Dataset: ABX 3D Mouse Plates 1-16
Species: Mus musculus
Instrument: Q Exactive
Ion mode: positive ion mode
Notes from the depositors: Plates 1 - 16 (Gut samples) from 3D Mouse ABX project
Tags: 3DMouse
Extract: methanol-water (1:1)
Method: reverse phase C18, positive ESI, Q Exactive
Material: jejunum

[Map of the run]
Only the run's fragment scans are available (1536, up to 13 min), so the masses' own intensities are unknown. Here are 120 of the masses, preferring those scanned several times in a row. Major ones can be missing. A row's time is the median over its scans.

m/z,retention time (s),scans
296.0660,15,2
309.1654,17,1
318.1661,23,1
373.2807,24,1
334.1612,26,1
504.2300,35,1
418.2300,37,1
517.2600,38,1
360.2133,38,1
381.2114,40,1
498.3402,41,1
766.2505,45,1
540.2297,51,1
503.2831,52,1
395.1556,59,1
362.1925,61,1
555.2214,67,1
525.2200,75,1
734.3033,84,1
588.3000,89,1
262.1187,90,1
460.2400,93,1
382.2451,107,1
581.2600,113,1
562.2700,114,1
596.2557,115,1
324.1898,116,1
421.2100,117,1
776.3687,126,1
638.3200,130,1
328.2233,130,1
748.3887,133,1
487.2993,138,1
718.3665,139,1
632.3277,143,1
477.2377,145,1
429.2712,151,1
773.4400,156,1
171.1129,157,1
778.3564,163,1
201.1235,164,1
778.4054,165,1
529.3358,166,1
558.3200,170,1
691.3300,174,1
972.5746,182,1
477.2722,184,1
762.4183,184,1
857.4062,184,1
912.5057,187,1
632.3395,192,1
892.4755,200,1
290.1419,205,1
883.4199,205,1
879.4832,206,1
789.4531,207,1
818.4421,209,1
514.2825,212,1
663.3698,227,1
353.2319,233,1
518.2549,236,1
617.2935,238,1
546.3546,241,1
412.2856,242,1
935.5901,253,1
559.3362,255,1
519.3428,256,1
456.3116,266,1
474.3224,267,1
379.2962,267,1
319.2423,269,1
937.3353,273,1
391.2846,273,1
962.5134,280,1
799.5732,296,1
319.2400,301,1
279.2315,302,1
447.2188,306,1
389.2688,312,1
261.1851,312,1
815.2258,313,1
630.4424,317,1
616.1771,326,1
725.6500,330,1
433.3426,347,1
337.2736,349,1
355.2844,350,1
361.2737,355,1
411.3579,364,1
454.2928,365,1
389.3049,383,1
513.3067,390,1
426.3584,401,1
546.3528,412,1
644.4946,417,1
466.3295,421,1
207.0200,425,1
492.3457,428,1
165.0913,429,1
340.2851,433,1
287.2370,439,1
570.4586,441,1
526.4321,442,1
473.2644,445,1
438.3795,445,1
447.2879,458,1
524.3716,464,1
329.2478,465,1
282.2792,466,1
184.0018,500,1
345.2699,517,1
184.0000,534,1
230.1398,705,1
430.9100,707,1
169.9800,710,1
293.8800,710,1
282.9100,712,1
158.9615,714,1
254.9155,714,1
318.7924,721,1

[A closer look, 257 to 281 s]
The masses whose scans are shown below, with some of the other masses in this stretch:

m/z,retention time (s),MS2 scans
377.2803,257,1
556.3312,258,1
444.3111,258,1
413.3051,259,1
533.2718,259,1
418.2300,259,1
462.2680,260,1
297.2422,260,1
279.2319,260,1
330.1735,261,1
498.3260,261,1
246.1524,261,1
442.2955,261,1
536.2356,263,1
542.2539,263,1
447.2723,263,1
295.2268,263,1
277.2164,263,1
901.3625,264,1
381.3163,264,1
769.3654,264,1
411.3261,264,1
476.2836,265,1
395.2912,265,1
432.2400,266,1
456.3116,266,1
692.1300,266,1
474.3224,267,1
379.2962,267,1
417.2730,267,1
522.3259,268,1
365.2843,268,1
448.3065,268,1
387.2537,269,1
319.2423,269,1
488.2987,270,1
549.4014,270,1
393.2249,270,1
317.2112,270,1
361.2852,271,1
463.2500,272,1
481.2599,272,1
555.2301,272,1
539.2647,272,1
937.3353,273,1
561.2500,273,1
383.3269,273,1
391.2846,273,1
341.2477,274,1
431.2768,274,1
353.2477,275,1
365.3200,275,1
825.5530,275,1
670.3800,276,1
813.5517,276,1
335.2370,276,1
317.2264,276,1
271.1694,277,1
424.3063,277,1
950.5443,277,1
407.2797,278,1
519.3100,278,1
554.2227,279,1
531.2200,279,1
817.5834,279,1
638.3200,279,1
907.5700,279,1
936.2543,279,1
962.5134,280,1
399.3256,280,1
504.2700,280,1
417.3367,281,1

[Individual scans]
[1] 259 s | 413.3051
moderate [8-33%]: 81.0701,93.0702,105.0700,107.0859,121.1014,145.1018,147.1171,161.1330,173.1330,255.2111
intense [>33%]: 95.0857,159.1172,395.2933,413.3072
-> Small ions: 173.1330 C13H17+, 161.1330 C12H17+, 159.1172 C12H15+, 147.1171 C11H15+, 145.1018 C11H13+, 121.1014 C9H13+, 107.0859 C8H11+, 105.0700 C8H9+, 95.0857 C7H11+, 93.0702 C7H9+, 81.0701 C6H9+. No formula scored well. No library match.

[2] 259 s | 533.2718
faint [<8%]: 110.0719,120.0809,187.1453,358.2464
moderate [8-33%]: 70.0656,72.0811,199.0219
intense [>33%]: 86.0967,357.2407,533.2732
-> Neutral losses: C6H8O6 to 357.2407. Small ions: 120.0809 C8H10N+, 86.0967 C5H12N+, 72.0811 C4H10N+, 70.0656 C4H8N+. Possible markers: 86.0967 (leucine or isoleucine immonium). No formula scored well. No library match.

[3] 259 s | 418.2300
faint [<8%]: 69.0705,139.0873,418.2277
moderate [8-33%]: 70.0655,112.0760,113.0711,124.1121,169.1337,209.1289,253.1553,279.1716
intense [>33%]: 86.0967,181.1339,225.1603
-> Small ions: 169.1337 C9H17N2O+, 139.0873 C7H11N2O+, 124.1121 C8H14N+, 113.0711 C5H9N2O+, 112.0760 C6H10NO+, 86.0967 C5H12N+, 70.0655 C4H8N+, 69.0705 C5H9+. Possible markers: 86.0967 (leucine or isoleucine immonium). Ranked ion formulas (unconfirmed): C17H32N5O7+ 0.18. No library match.

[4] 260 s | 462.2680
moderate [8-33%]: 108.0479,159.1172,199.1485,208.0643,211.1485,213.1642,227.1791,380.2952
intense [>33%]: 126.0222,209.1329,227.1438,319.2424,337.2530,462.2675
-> Ion formula probably C26H40NO4S+. Estimated probability 0.64.
Peaks:
m/z 462.2675 C26H40NO4S+ precursor
m/z 380.2952 C26H38NO+ (H2O3S lost)
m/z 337.2530 C24H33O+
m/z 319.2424 C24H31+
m/z 227.1791 C17H23+
m/z 227.1438 C16H19O+
m/z 213.1642 C16H21+
m/z 211.1485 C16H19+
m/z 209.1329 C16H17+
m/z 208.0643 C7H14NO4S+
m/z 199.1485 C15H19+
m/z 159.1172 C12H15+
m/z 126.0222 C2H8NO3S+
m/z 108.0479 C3H10NOS+

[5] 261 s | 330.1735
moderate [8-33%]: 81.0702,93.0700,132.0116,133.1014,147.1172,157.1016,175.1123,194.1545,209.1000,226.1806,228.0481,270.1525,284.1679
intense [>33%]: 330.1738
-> Ion formula probably C16H28NO4S+. Estimated probability 0.75.
Candidates for C16H27NO4S [M+H]+, with the chance of each:
COC(=O)CCCCCCC=CCCC1NC(C(=O)O)CS1 (in silico): 11%
something else: 89%
Peaks:
m/z 330.1738 C16H28NO4S+ precursor
m/z 284.1679 C15H26NO2S+ (CH2O2 lost)
m/z 270.1525 C14H24NO2S+ (C2H4O2 lost)
m/z 226.1806 C13H24NO2+
m/z 209.1000 C12H17OS+
m/z 194.1545 C12H20NO+
m/z 175.1123 C12H15O+
m/z 157.1016 C12H13+
m/z 147.1172 C11H15+
m/z 133.1014 C10H13+
m/z 132.0116 C4H6NO2S+
m/z 93.0700 C7H9+
m/z 81.0702 C6H9+

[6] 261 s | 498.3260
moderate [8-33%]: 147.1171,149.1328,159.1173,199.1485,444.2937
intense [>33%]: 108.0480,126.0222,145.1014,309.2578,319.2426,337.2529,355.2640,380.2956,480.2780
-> Ion formula probably C27H48NO5S+. This scan alone may not settle the call. Estimated probability 0.84.
Peaks:
m/z 444.2937 C27H42NO2S+ (3 H2O lost)
m/z 380.2956 C26H38NO+
m/z 355.2640 C24H35O2+
m/z 337.2529 C24H33O+
m/z 319.2426 C24H31+
m/z 199.1485 C15H19+
m/z 159.1173 C12H15+
m/z 149.1328 C11H17+
m/z 147.1171 C11H15+
m/z 145.1014 C11H13+
m/z 126.0222 C2H8NO3S+
m/z 108.0480 C3H10NOS+

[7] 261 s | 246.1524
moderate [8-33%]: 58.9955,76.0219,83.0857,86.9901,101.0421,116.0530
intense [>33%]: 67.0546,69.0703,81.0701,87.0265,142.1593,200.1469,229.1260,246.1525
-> [M+H]+ of C12H23NO2S, probably 2-octyl-1,3-thiazolidine-4-carboxylic acid, CCCCCCCCC1NC(C(=O)O)CS1. Estimated probability 0.70.
Candidates for C12H23NO2S [M+H]+, with the chance of each:
2-octyl-1,3-thiazolidine-4-carboxylic acid, CCCCCCCCC1NC(C(=O)O)CS1: 70%
something else: 30%
Peaks:
m/z 246.1525 C12H24NO2S+ precursor
m/z 229.1260 C12H21O2S+ (NH3 lost)
m/z 200.1469 C11H22NS+ (CH2O2 lost)
m/z 142.1593 C9H20N+
m/z 116.0530 C5H10NS+
m/z 101.0421 C5H9S+
m/z 87.0265 C4H7S+
m/z 86.9901 C3H3OS+
m/z 83.0857 C6H11+
m/z 81.0701 C6H9+
m/z 76.0219 C2H6NS+
m/z 69.0703 C5H9+
m/z 67.0546 C5H7+
m/z 58.9955 C2H3S+

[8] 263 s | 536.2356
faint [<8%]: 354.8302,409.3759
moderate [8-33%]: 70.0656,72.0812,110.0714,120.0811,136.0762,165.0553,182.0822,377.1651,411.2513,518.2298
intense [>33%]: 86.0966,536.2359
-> Small ions: 136.0762 C8H10NO+, 120.0811 C8H10N+, 110.0714 C5H8N3+, 86.0966 C5H12N+, 72.0812 C4H10N+, 70.0656 C4H8N+. Possible markers: 136.0762 (tyrosine immonium), 110.0714 (histidine immonium), 86.0966 (leucine or isoleucine immonium). No formula scored well. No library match.

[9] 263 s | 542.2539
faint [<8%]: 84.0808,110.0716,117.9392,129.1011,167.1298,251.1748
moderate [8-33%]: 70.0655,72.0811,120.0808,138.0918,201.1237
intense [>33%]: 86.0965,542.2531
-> Small ions: 138.0918 C8H12NO+, 120.0808 C8H10N+, 86.0965 C5H12N+, 84.0808 C5H10N+, 72.0811 C4H10N+, 70.0655 C4H8N+. Possible markers: 120.0808 (phenylalanine immonium), 86.0965 (leucine or isoleucine immonium), 70.0655 (proline immonium). No formula scored well. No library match.

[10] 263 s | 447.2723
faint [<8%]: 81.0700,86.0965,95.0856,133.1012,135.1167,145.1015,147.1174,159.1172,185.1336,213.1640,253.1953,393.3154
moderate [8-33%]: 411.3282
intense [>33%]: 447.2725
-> Small ions: 159.1172 C12H15+, 147.1174 C11H15+, 145.1015 C11H13+, 135.1167 C10H15+, 133.1012 C10H13+, 95.0856 C7H11+, 86.0965 C5H12N+, 81.0700 C6H9+. Possible markers: 86.0965 (leucine or isoleucine immonium). No formula scored well. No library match.

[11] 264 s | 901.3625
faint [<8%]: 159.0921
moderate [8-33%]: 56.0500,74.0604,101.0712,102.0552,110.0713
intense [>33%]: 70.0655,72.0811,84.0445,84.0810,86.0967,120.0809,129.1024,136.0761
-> Ion C48H54N4NaO12+, likely [M+Na]+ of C48H54N4O12; structure open. This ion alone may not settle the call. Estimated probability 0.71.
Peaks:
m/z 159.0921 C10H11N2+
m/z 136.0761 C8H10NO+
m/z 120.0809 C8H10N+
m/z 110.0713 C5H8N3+
m/z 102.0552 C4H8NO2+
m/z 101.0712 C4H9N2O+
m/z 86.0967 C5H12N+
m/z 84.0810 C5H10N+
m/z 84.0445 C4H6NO+
m/z 74.0604 C3H8NO+
m/z 72.0811 C4H10N+
m/z 70.0655 C4H8N+
m/z 56.0500 C3H6N+

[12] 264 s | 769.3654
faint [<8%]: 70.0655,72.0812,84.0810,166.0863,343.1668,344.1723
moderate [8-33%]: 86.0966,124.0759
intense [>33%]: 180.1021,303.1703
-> Small ions: 124.0759 C7H10NO+, 86.0966 C5H12N+, 84.0810 C5H10N+, 72.0812 C4H10N+, 70.0655 C4H8N+. No formula scored well. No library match.

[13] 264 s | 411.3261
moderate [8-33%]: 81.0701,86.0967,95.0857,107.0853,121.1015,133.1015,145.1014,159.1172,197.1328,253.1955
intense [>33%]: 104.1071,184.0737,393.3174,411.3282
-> Small ions: 159.1172 C12H15+, 145.1014 C11H13+, 133.1015 C10H13+, 121.1015 C9H13+, 107.0853 C8H11+, 104.1071 C5H14NO+, 95.0857 C7H11+, 86.0967 C5H12N+, 81.0701 C6H9+. Possible markers: 104.1071 (choline). No formula scored well. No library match.

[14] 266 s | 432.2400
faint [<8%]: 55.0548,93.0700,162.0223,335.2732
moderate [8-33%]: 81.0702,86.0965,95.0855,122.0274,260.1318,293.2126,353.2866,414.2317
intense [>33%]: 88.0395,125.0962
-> Ion formula probably C21H38NO6S+. This scan alone may not settle the call. Estimated probability 0.68.
Peaks:
m/z 414.2317 C21H36NO5S+ (H2O lost)
m/z 293.2126 C18H29O3+
m/z 260.1318 C12H22NO3S+
m/z 162.0223 C5H8NO3S+
m/z 125.0962 C8H13O+
m/z 122.0274 C3H8NO2S+
m/z 95.0855 C7H11+
m/z 93.0700 C7H9+
m/z 88.0395 C3H6NO2+
m/z 86.0965 C5H12N+
m/z 81.0702 C6H9+
m/z 55.0548 C4H7+

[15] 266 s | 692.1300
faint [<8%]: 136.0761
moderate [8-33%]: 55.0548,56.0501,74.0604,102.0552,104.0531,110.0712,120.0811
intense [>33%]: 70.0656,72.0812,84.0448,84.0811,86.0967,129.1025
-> Small ions: 136.0761 C8H10NO+, 120.0811 C8H10N+, 110.0712 C5H8N3+, 102.0552 C4H8NO2+, 86.0967 C5H12N+, 84.0811 C5H10N+, 84.0448 C4H6NO+, 74.0604 C3H8NO+, 72.0812 C4H10N+, 70.0656 C4H8N+, 56.0501 C3H6N+, 55.0548 C4H7+. Possible markers: 120.0811 (phenylalanine immonium), 110.0712 (histidine immonium), 86.0967 (leucine or isoleucine immonium). No formula scored well. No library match.

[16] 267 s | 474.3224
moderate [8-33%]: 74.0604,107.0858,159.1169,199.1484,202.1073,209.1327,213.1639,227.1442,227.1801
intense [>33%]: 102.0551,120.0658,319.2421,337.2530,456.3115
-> Tentatively Thr-CA, CC(O)C(NC(=O)CCC(C)C1CCC2C3C(O)CC4CC(O)CCC4(C)C3CC(O)C12C)C(=O)O (C28H47NO7, [M+H-2H2O]+). Estimated probability 0.56.
Candidates for C28H47NO7 [M+H-2H2O]+, with the chance of each:
Thr-CA, CC(O)C(NC(=O)CCC(C)C1CCC2C3C(O)CC4CC(O)CCC4(C)C3CC(O)C12C)C(=O)O: 56%
CC(CCC(=O)NC(CCO)C(=O)O)C1CCC2C3C(O)CC4CC(O)CCC4(C)C3CC(O)C12C (in silico): 4%
something else: 40%
Peaks:
m/z 456.3115 C28H42NO4+ (H2O lost)
m/z 337.2530 C24H33O+
m/z 227.1801 C17H23+
m/z 227.1442 C16H19O+
m/z 213.1639 C16H21+
m/z 209.1327 C16H17+
m/z 202.1073 C9H16NO4+
m/z 199.1484 C15H19+
m/z 159.1169 C12H15+
m/z 120.0658 C4H10NO3+
m/z 107.0858 C8H11+
m/z 102.0551 C4H8NO2+
m/z 74.0604 C3H8NO+

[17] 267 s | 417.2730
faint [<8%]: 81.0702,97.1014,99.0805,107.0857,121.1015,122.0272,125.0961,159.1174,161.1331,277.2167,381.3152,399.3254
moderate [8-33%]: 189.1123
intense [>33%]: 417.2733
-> Ion C22H38N2NaO4+, likely [M+Na]+ of C22H38N2O4; structure open. This ion alone may not settle the call. Estimated probability 0.76.
Peaks:
m/z 417.2733 C22H38N2NaO4+ precursor
m/z 277.2167 C18H29O2+
m/z 189.1123 C9H17O4+
m/z 161.1331 C12H17+
m/z 159.1174 C12H15+
m/z 125.0961 C8H13O+
m/z 121.1015 C9H13+
m/z 107.0857 C8H11+
m/z 99.0805 C6H11O+
m/z 97.1014 C7H13+
m/z 81.0702 C6H9+

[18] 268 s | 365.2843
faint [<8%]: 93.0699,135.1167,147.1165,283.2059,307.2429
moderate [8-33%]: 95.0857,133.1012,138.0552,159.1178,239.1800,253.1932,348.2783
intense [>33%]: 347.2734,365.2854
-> Ion formula probably C26H37O+. This scan alone may not settle the call. Estimated probability 0.86.
Candidates for C26H36O [M+H]+, with the chance of each:
Cc1ccc(CC2CCC3C2CCC2C3CC=C3CC(O)CCC32C)cc1: 11%
C=CC(=CC=CC)C1=CCC2C3CC=C4CC(O)CCC4(C)C3CCC12C: 5%
C=CC=CC(=CC)C1=CCC2C3CC=C4CC(O)CCC4(C)C3CCC12C: 5%
something else: 79%
Peaks:
m/z 365.2854 C26H37O+ precursor
m/z 347.2734 C26H35+ (H2O lost)
m/z 307.2429 C23H31+ (C3H6O lost)
m/z 283.2059 C20H27O+ (C6H10 lost)
m/z 239.1800 C18H23+
m/z 159.1178 C12H15+
m/z 147.1165 C11H15+
m/z 135.1167 C10H15+
m/z 133.1012 C10H13+
m/z 95.0857 C7H11+
m/z 93.0699 C7H9+

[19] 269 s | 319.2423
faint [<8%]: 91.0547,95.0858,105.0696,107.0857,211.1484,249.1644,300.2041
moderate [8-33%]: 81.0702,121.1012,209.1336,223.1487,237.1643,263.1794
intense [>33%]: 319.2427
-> Ion formula probably C24H31+. This scan alone may not settle the call. Estimated probability 0.74.
Peaks:
m/z 319.2427 C24H31+ precursor
m/z 263.1794 C20H23+ (C4H8 lost)
m/z 249.1644 C19H21+ (C5H10 lost)
m/z 237.1643 C18H21+ (C6H10 lost)
m/z 223.1487 C17H19+ (C7H12 lost)
m/z 211.1484 C16H19+
m/z 209.1336 C16H17+
m/z 121.1012 C9H13+
m/z 107.0857 C8H11+
m/z 105.0696 C8H9+
m/z 95.0858 C7H11+
m/z 91.0547 C7H7+
m/z 81.0702 C6H9+

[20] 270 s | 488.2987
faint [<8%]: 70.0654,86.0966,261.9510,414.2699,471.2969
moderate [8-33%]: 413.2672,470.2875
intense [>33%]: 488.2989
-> Likely glycocholic acid, CC(CCC(=O)NCC(=O)O)C1CCC2C3C(O)CC4CC(O)CCC4(C)C3CC(O)C12C or a close isomer (C26H43NO6, [M+Na]+). Estimated probability 0.81.
Peaks:
m/z 488.2989 C26H43NNaO6+ precursor
m/z 471.2969 C26H42NNaO5+•
m/z 470.2875 C26H41NNaO5+ (H2O lost)
m/z 413.2672 C24H38NaO4+ (C2H5NO2 lost)
m/z 86.0966 C5H12N+
m/z 70.0654 C4H8N+

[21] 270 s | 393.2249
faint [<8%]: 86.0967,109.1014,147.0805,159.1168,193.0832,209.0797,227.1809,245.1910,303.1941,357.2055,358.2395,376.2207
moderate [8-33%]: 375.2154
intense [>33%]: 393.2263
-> [M+Na]+ of C20H34O6, probably TXB2, CCCCCC(O)C=CC1OC(O)CC(O)C1CC=CCCCC(=O)O. Estimated probability 0.78. Class: Fatty Acyls.
Candidates for C20H34O6 [M+Na]+, with the chance of each:
TXB2, CCCCCC(O)C=CC1OC(O)CC(O)C1CC=CCCCC(=O)O: 78%
CCCCCC=CCC(O)C=C(O)C1C(O)CC(O)C1CCCC(=O)O: 4%
something else: 18%
Peaks:
m/z 393.2263 C20H34NaO6+ precursor
m/z 375.2154 C20H32NaO5+ (H2O lost)
m/z 303.1941 C17H28NaO3+ (C3H6O3 lost)
m/z 245.1910 C17H25O+
m/z 209.0797 C9H14NaO4+
m/z 193.0832 C9H14NaO3+
m/z 159.1168 C12H15+
m/z 147.0805 C10H11O+
m/z 109.1014 C8H13+

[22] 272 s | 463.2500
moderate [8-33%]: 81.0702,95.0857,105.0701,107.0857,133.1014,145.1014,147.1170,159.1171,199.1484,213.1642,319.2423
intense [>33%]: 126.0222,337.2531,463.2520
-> Small ions: 159.1171 C12H15+, 147.1170 C11H15+, 145.1014 C11H13+, 133.1014 C10H13+, 107.0857 C8H11+, 105.0701 C8H9+, 95.0857 C7H11+, 81.0702 C6H9+. No formula scored well. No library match.

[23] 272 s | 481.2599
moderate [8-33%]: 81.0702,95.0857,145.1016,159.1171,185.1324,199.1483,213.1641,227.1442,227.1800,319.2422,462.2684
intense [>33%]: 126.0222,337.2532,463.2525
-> Small ions: 159.1171 C12H15+, 145.1016 C11H13+, 95.0857 C7H11+, 81.0702 C6H9+. No formula scored well. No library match.

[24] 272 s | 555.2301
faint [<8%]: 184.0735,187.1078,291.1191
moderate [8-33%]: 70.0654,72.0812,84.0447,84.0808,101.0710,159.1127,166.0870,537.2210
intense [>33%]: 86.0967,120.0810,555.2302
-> Neutral losses: H2O to 537.2210. Small ions: 166.0870 C9H12NO2+, 120.0810 C8H10N+, 101.0710 C4H9N2O+, 86.0967 C5H12N+, 84.0808 C5H10N+, 84.0447 C4H6NO+, 72.0812 C4H10N+, 70.0654 C4H8N+. Possible markers: 120.0810 (phenylalanine immonium), 84.0447 (glutamate or glutamine fragment). Ranked ion formulas (unconfirmed): C27H36N2NaO9+ 0.29; C24H35N4O11+ 0.23. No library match.

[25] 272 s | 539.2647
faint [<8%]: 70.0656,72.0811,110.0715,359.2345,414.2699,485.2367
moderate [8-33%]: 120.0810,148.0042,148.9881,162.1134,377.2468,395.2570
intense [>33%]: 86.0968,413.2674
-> Small ions: 162.1134 C7H16NO3+, 120.0810 C8H10N+, 110.0715 C5H8N3+, 86.0968 C5H12N+, 72.0811 C4H10N+, 70.0656 C4H8N+. Possible markers: 86.0968 (leucine or isoleucine immonium). No formula scored well. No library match.

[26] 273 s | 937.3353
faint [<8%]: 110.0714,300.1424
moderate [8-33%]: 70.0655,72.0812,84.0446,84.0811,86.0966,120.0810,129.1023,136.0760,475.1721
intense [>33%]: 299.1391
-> Ion C45H53N4O18+, likely [M+H]+ of C45H52N4O18; structure open. Estimated probability 0.90.
Candidates for C45H52N4O18 [M+H]+, with the chance of each:
Bilirubin diglucuronide, C=CC1=C(C)C(=Cc2[nH]c(Cc3[nH]c(C=C4NC(=O)C(C)=C4C=C)c(C)c3CCC(=O)OC3OC(C(=O)O)C(O)C(O)C3O)c(CCC(=O)OC3OC(C(=O)O)C(O)C(O)C3O)c2C)NC1=O: 27%
something else: 73%
Peaks:
m/z 299.1391 C17H19N2O3+
m/z 136.0760 C8H10NO+
m/z 120.0810 C8H10N+
m/z 110.0714 C5H8N3+
m/z 86.0966 C5H12N+
m/z 84.0811 C5H10N+
m/z 84.0446 C4H6NO+
m/z 72.0812 C4H10N+
m/z 70.0655 C4H8N+

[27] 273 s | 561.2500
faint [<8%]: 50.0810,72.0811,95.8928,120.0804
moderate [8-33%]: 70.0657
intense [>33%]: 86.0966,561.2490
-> Ranked ion formulas (unconfirmed): C21H41N2O15+ 0.54. If C21H41N2O15+: assigned ions: 120.0804 C8H10N+, 86.0966 C5H12N+, 72.0811 C4H10N+, 70.0657 C4H8N+. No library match.

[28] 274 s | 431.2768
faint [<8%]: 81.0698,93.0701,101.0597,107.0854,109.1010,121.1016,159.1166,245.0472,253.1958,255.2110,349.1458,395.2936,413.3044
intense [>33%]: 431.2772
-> Ion C24H40NaO5+, likely [M+Na]+ of C24H40O5; structure open. This scan alone may not settle the call. Estimated probability 0.80.
Candidates for C24H40O5 [M+Na]+, with the chance of each:
cholic acid, CC(CCC(=O)O)C1CCC2C3C(O)CC4CC(O)CCC4(C)C3CC(O)C12C: 18%
CC(C(=O)OCCO)C1CCC2C3C(O)CC4CC(O)CCC4(C)C3CCC12C: 4%
3alpha,11beta,12beta-Trihydroxy-5beta-cholan-24-oic Acid, CC(CCC(=O)O)C1CCC2C3CCC4CC(O)CCC4(C)C3C(O)C(O)C12C: 3%
6a,12a-Dihydroxylithocholic acid, CC(CCC(=O)O)C1CCC2C3CC(O)C4CC(O)CCC4(C)C3CC(O)C12C: 3%
1,3,12-Trihydroxycholan-24-oic acid, CC(CCC(=O)O)C1CCC2C3CCC4CC(O)CC(O)C4(C)C3CC(O)C12C: 3%
something else: 69%
Peaks:
m/z 431.2772 C24H40NaO5+ precursor
m/z 255.2110 C19H27+
m/z 159.1166 C12H15+
m/z 121.1016 C9H13+
m/z 109.1010 C8H13+
m/z 107.0854 C8H11+
m/z 101.0597 C5H9O2+
m/z 93.0701 C7H9+
m/z 81.0698 C6H9+

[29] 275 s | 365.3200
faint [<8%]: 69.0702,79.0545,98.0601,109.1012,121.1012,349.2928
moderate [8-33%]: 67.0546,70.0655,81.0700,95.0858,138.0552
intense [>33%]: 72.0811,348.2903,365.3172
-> Small ions: 138.0552 C7H8NO2+, 121.1012 C9H13+, 109.1012 C8H13+, 95.0858 C7H11+, 81.0700 C6H9+, 72.0811 C4H10N+, 70.0655 C4H8N+, 67.0546 C5H7+. Possible markers: 70.0655 (proline immonium). No formula scored well. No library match.

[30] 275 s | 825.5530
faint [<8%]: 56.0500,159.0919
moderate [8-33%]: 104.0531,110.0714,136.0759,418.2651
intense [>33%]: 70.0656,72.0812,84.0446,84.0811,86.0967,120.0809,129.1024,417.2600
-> Small ions: 159.0919 C10H11N2+, 136.0759 C8H10NO+, 120.0809 C8H10N+, 110.0714 C5H8N3+, 86.0967 C5H12N+, 84.0811 C5H10N+, 84.0446 C4H6NO+, 72.0812 C4H10N+, 70.0656 C4H8N+, 56.0500 C3H6N+. Possible markers: 136.0759 (tyrosine immonium), 120.0809 (phenylalanine immonium), 110.0714 (histidine immonium). No formula scored well. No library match.

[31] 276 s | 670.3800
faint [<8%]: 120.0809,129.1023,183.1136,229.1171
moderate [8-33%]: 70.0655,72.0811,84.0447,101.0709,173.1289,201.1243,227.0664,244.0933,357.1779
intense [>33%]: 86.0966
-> The ion is C34H56NO12+. This scan alone may not settle the call. Estimated probability 0.91.
Peaks:
m/z 120.0809 C8H10N+
m/z 86.0966 C5H12N+
m/z 84.0447 C4H6NO+
m/z 72.0811 C4H10N+
m/z 70.0655 C4H8N+

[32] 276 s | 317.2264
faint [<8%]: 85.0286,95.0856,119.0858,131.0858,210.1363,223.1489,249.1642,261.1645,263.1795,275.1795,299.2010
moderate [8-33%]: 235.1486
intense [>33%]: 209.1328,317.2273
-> Ion formula probably C24H29+. Estimated probability 0.52.
Peaks:
m/z 317.2273 C24H29+ precursor
m/z 275.1795 C21H23+ (C3H6 lost)
m/z 263.1795 C20H23+ (C4H6 lost)
m/z 261.1645 C20H21+ (C4H8 lost)
m/z 249.1642 C19H21+ (C5H8 lost)
m/z 235.1486 C18H19+ (C6H10 lost)
m/z 223.1489 C17H19+ (C7H10 lost)
m/z 209.1328 C16H17+
m/z 131.0858 C10H11+
m/z 119.0858 C9H11+
m/z 95.0856 C7H11+

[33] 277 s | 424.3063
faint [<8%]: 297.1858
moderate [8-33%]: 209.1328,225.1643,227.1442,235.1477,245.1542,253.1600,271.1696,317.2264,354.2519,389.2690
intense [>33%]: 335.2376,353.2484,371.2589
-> Tentatively 7-Ketodeoxycholic acid, CC(CCC(=O)O)C1CCC2C3C(=O)CC4CC(O)CCC4(C)C3CC(O)C12C (C24H38O5, [M+NH4]+). Estimated probability 0.66. Class: Steroids and steroid derivatives.
Candidates for C24H38O5 [M+NH4]+, with the chance of each:
7-Ketodeoxycholic acid, CC(CCC(=O)O)C1CCC2C3C(=O)CC4CC(O)CCC4(C)C3CC(O)C12C: 66%
something else: 34%
Peaks:
m/z 389.2690 C24H37O4+ (H2O + NH3 lost)
m/z 371.2589 C24H35O3+ (2 H2O + NH3 lost)
m/z 353.2484 C24H33O2+
m/z 335.2376 C24H31O+
m/z 227.1442 C16H19O+
m/z 225.1643 C17H21+
m/z 209.1328 C16H17+

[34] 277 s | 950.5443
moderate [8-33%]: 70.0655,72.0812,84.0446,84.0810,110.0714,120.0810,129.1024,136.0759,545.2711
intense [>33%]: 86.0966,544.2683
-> Small ions: 136.0759 C8H10NO+, 120.0810 C8H10N+, 110.0714 C5H8N3+, 86.0966 C5H12N+, 84.0810 C5H10N+, 84.0446 C4H6NO+, 72.0812 C4H10N+, 70.0655 C4H8N+. Possible markers: 120.0810 (phenylalanine immonium), 86.0966 (leucine or isoleucine immonium), 84.0810 (lysine or pipecolate immonium). No formula scored well. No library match.

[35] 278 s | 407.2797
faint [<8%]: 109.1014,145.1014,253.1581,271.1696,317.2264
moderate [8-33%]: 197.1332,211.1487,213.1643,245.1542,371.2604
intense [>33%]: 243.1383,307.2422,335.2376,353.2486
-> Elutes with scan 33, and together they fit one molecule, C24H38O5, as [M+NH4]+ there and [M+H]+ here. From this scan alone: Level 2: 3-alpha-7-beta-12-keto | C24H38O5 | [M+H]+ | CC12C(=O)CC3C(C(O)CC4CC(O)CCC43C)C1CCC2C(C)CCC(=O)O.
Peaks:
m/z 371.2604 C24H35O3+ (2 H2O lost)
m/z 353.2486 C24H33O2+ (3 H2O lost)
m/z 335.2376 C24H31O+
m/z 317.2264 C24H29+
m/z 307.2422 C23H31+
m/z 245.1542 C16H21O2+
m/z 213.1643 C16H21+
m/z 211.1487 C16H19+
m/z 197.1332 C15H17+
m/z 145.1014 C11H13+
m/z 109.1014 C8H13+

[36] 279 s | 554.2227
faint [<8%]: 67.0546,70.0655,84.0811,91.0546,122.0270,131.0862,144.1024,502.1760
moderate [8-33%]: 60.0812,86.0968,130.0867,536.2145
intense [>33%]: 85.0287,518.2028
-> Neutral losses: H2O to 536.2145, 2 H2O to 518.2028. Ranked ion formulas (unconfirmed): C26H36NO12+ 0.90. If C26H36NO12+: fragment formulas: 536.2145 C26H34NO11+, 518.2028 C26H32NO10+, 144.1024 C7H14NO2+, 131.0862 C10H11+, 130.0867 C6H12NO2+, 91.0546 C7H7+, 86.0968 C5H12N+, 85.0287 C4H5O2+, 84.0811 C5H10N+, 70.0655 C4H8N+, 67.0546 C5H7+, 60.0812 C3H10N+. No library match.

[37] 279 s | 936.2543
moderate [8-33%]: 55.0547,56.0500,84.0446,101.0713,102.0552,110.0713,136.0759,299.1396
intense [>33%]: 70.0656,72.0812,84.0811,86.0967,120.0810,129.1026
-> Small ions: 136.0759 C8H10NO+, 120.0810 C8H10N+, 110.0713 C5H8N3+, 102.0552 C4H8NO2+, 101.0713 C4H9N2O+, 86.0967 C5H12N+, 84.0811 C5H10N+, 84.0446 C4H6NO+, 72.0812 C4H10N+, 70.0656 C4H8N+, 56.0500 C3H6N+, 55.0547 C4H7+. Possible markers: 136.0759 (tyrosine immonium), 120.0810 (phenylalanine immonium), 110.0713 (histidine immonium). No formula scored well. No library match.

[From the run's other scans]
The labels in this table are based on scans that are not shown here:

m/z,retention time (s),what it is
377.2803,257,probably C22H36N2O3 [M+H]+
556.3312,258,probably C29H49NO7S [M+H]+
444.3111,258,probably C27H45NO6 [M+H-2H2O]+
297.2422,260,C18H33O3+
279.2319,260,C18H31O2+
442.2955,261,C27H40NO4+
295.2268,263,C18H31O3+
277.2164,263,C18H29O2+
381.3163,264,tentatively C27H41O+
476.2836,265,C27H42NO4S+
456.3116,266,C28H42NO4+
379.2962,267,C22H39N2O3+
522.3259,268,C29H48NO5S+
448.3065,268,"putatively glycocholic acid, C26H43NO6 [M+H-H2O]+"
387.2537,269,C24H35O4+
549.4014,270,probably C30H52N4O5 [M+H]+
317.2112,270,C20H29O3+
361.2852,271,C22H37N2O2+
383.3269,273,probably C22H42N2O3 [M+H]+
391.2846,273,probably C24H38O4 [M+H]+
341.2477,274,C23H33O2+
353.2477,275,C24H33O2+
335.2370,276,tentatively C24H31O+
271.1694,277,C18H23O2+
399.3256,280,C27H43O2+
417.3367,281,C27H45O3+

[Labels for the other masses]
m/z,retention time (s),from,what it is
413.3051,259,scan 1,no label
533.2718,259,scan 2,no label
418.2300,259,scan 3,no label
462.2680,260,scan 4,tentatively C26H40NO4S+
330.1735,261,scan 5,tentatively C16H28NO4S+
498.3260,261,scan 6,tentatively C27H48NO5S+
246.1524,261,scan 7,"likely 2-octyl-1,3-thiazolidine-4-carboxylic acid, C12H23NO2S [M+H]+"
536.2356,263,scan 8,no label
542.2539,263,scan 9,no label
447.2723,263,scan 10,no label
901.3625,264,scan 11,probably C48H54N4O12 [M+Na]+
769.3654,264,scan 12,no label
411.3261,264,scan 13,no label
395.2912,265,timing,probably [M+H]+ of the molecule that gives 417.2730 (C22H38N2O4)
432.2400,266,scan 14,tentatively C21H38NO6S+
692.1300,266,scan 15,no label
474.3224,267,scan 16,"tentatively Thr-CA, C28H47NO7 [M+H-2H2O]+"
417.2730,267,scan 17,probably C22H38N2O4 [M+Na]+
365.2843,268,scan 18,tentatively C26H37O+
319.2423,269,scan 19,tentatively C24H31+
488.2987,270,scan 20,"likely glycocholic acid or an isomer, C26H43NO6 [M+Na]+"
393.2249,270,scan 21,"likely TXB2, C20H34O6 [M+Na]+"
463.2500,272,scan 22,no label
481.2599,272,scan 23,no label
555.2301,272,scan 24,no label
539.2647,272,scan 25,no label
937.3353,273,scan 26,probably C45H52N4O18 [M+H]+
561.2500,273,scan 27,no label
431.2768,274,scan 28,probably C24H40O5 [M+Na]+
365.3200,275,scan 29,no label
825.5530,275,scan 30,no label
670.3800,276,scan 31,probably C34H56NO12+
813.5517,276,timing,probably [2M+H]+ of the molecule that gives 407.2797 (putatively 3-alpha-7-beta-12-keto)
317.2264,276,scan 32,tentatively C24H29+
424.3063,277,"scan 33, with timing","tentatively 7-Ketodeoxycholic acid, C24H38O5 [M+NH4]+, though it may just be [M+NH4]+ of the molecule that gives 407.2797 (putatively 3-alpha-7-beta-12-keto)"
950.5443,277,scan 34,no label
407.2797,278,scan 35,"putatively 3-alpha-7-beta-12-keto, C24H38O5 [M+H]+"
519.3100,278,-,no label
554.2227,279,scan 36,no label
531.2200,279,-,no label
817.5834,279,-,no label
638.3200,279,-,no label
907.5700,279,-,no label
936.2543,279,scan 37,no label
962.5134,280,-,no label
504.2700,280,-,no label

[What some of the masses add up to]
- At 267 s, 2 masses probably come from one molecule, C22H38N2O4: 417.2730 [M+Na]+ and 395.2912 [M+H]+.
- At 278 s, 2 masses probably come from one molecule, putatively 3-alpha-7-beta-12-keto (C24H38O5): 407.2797 [M+H]+ and 813.5517 [2M+H]+.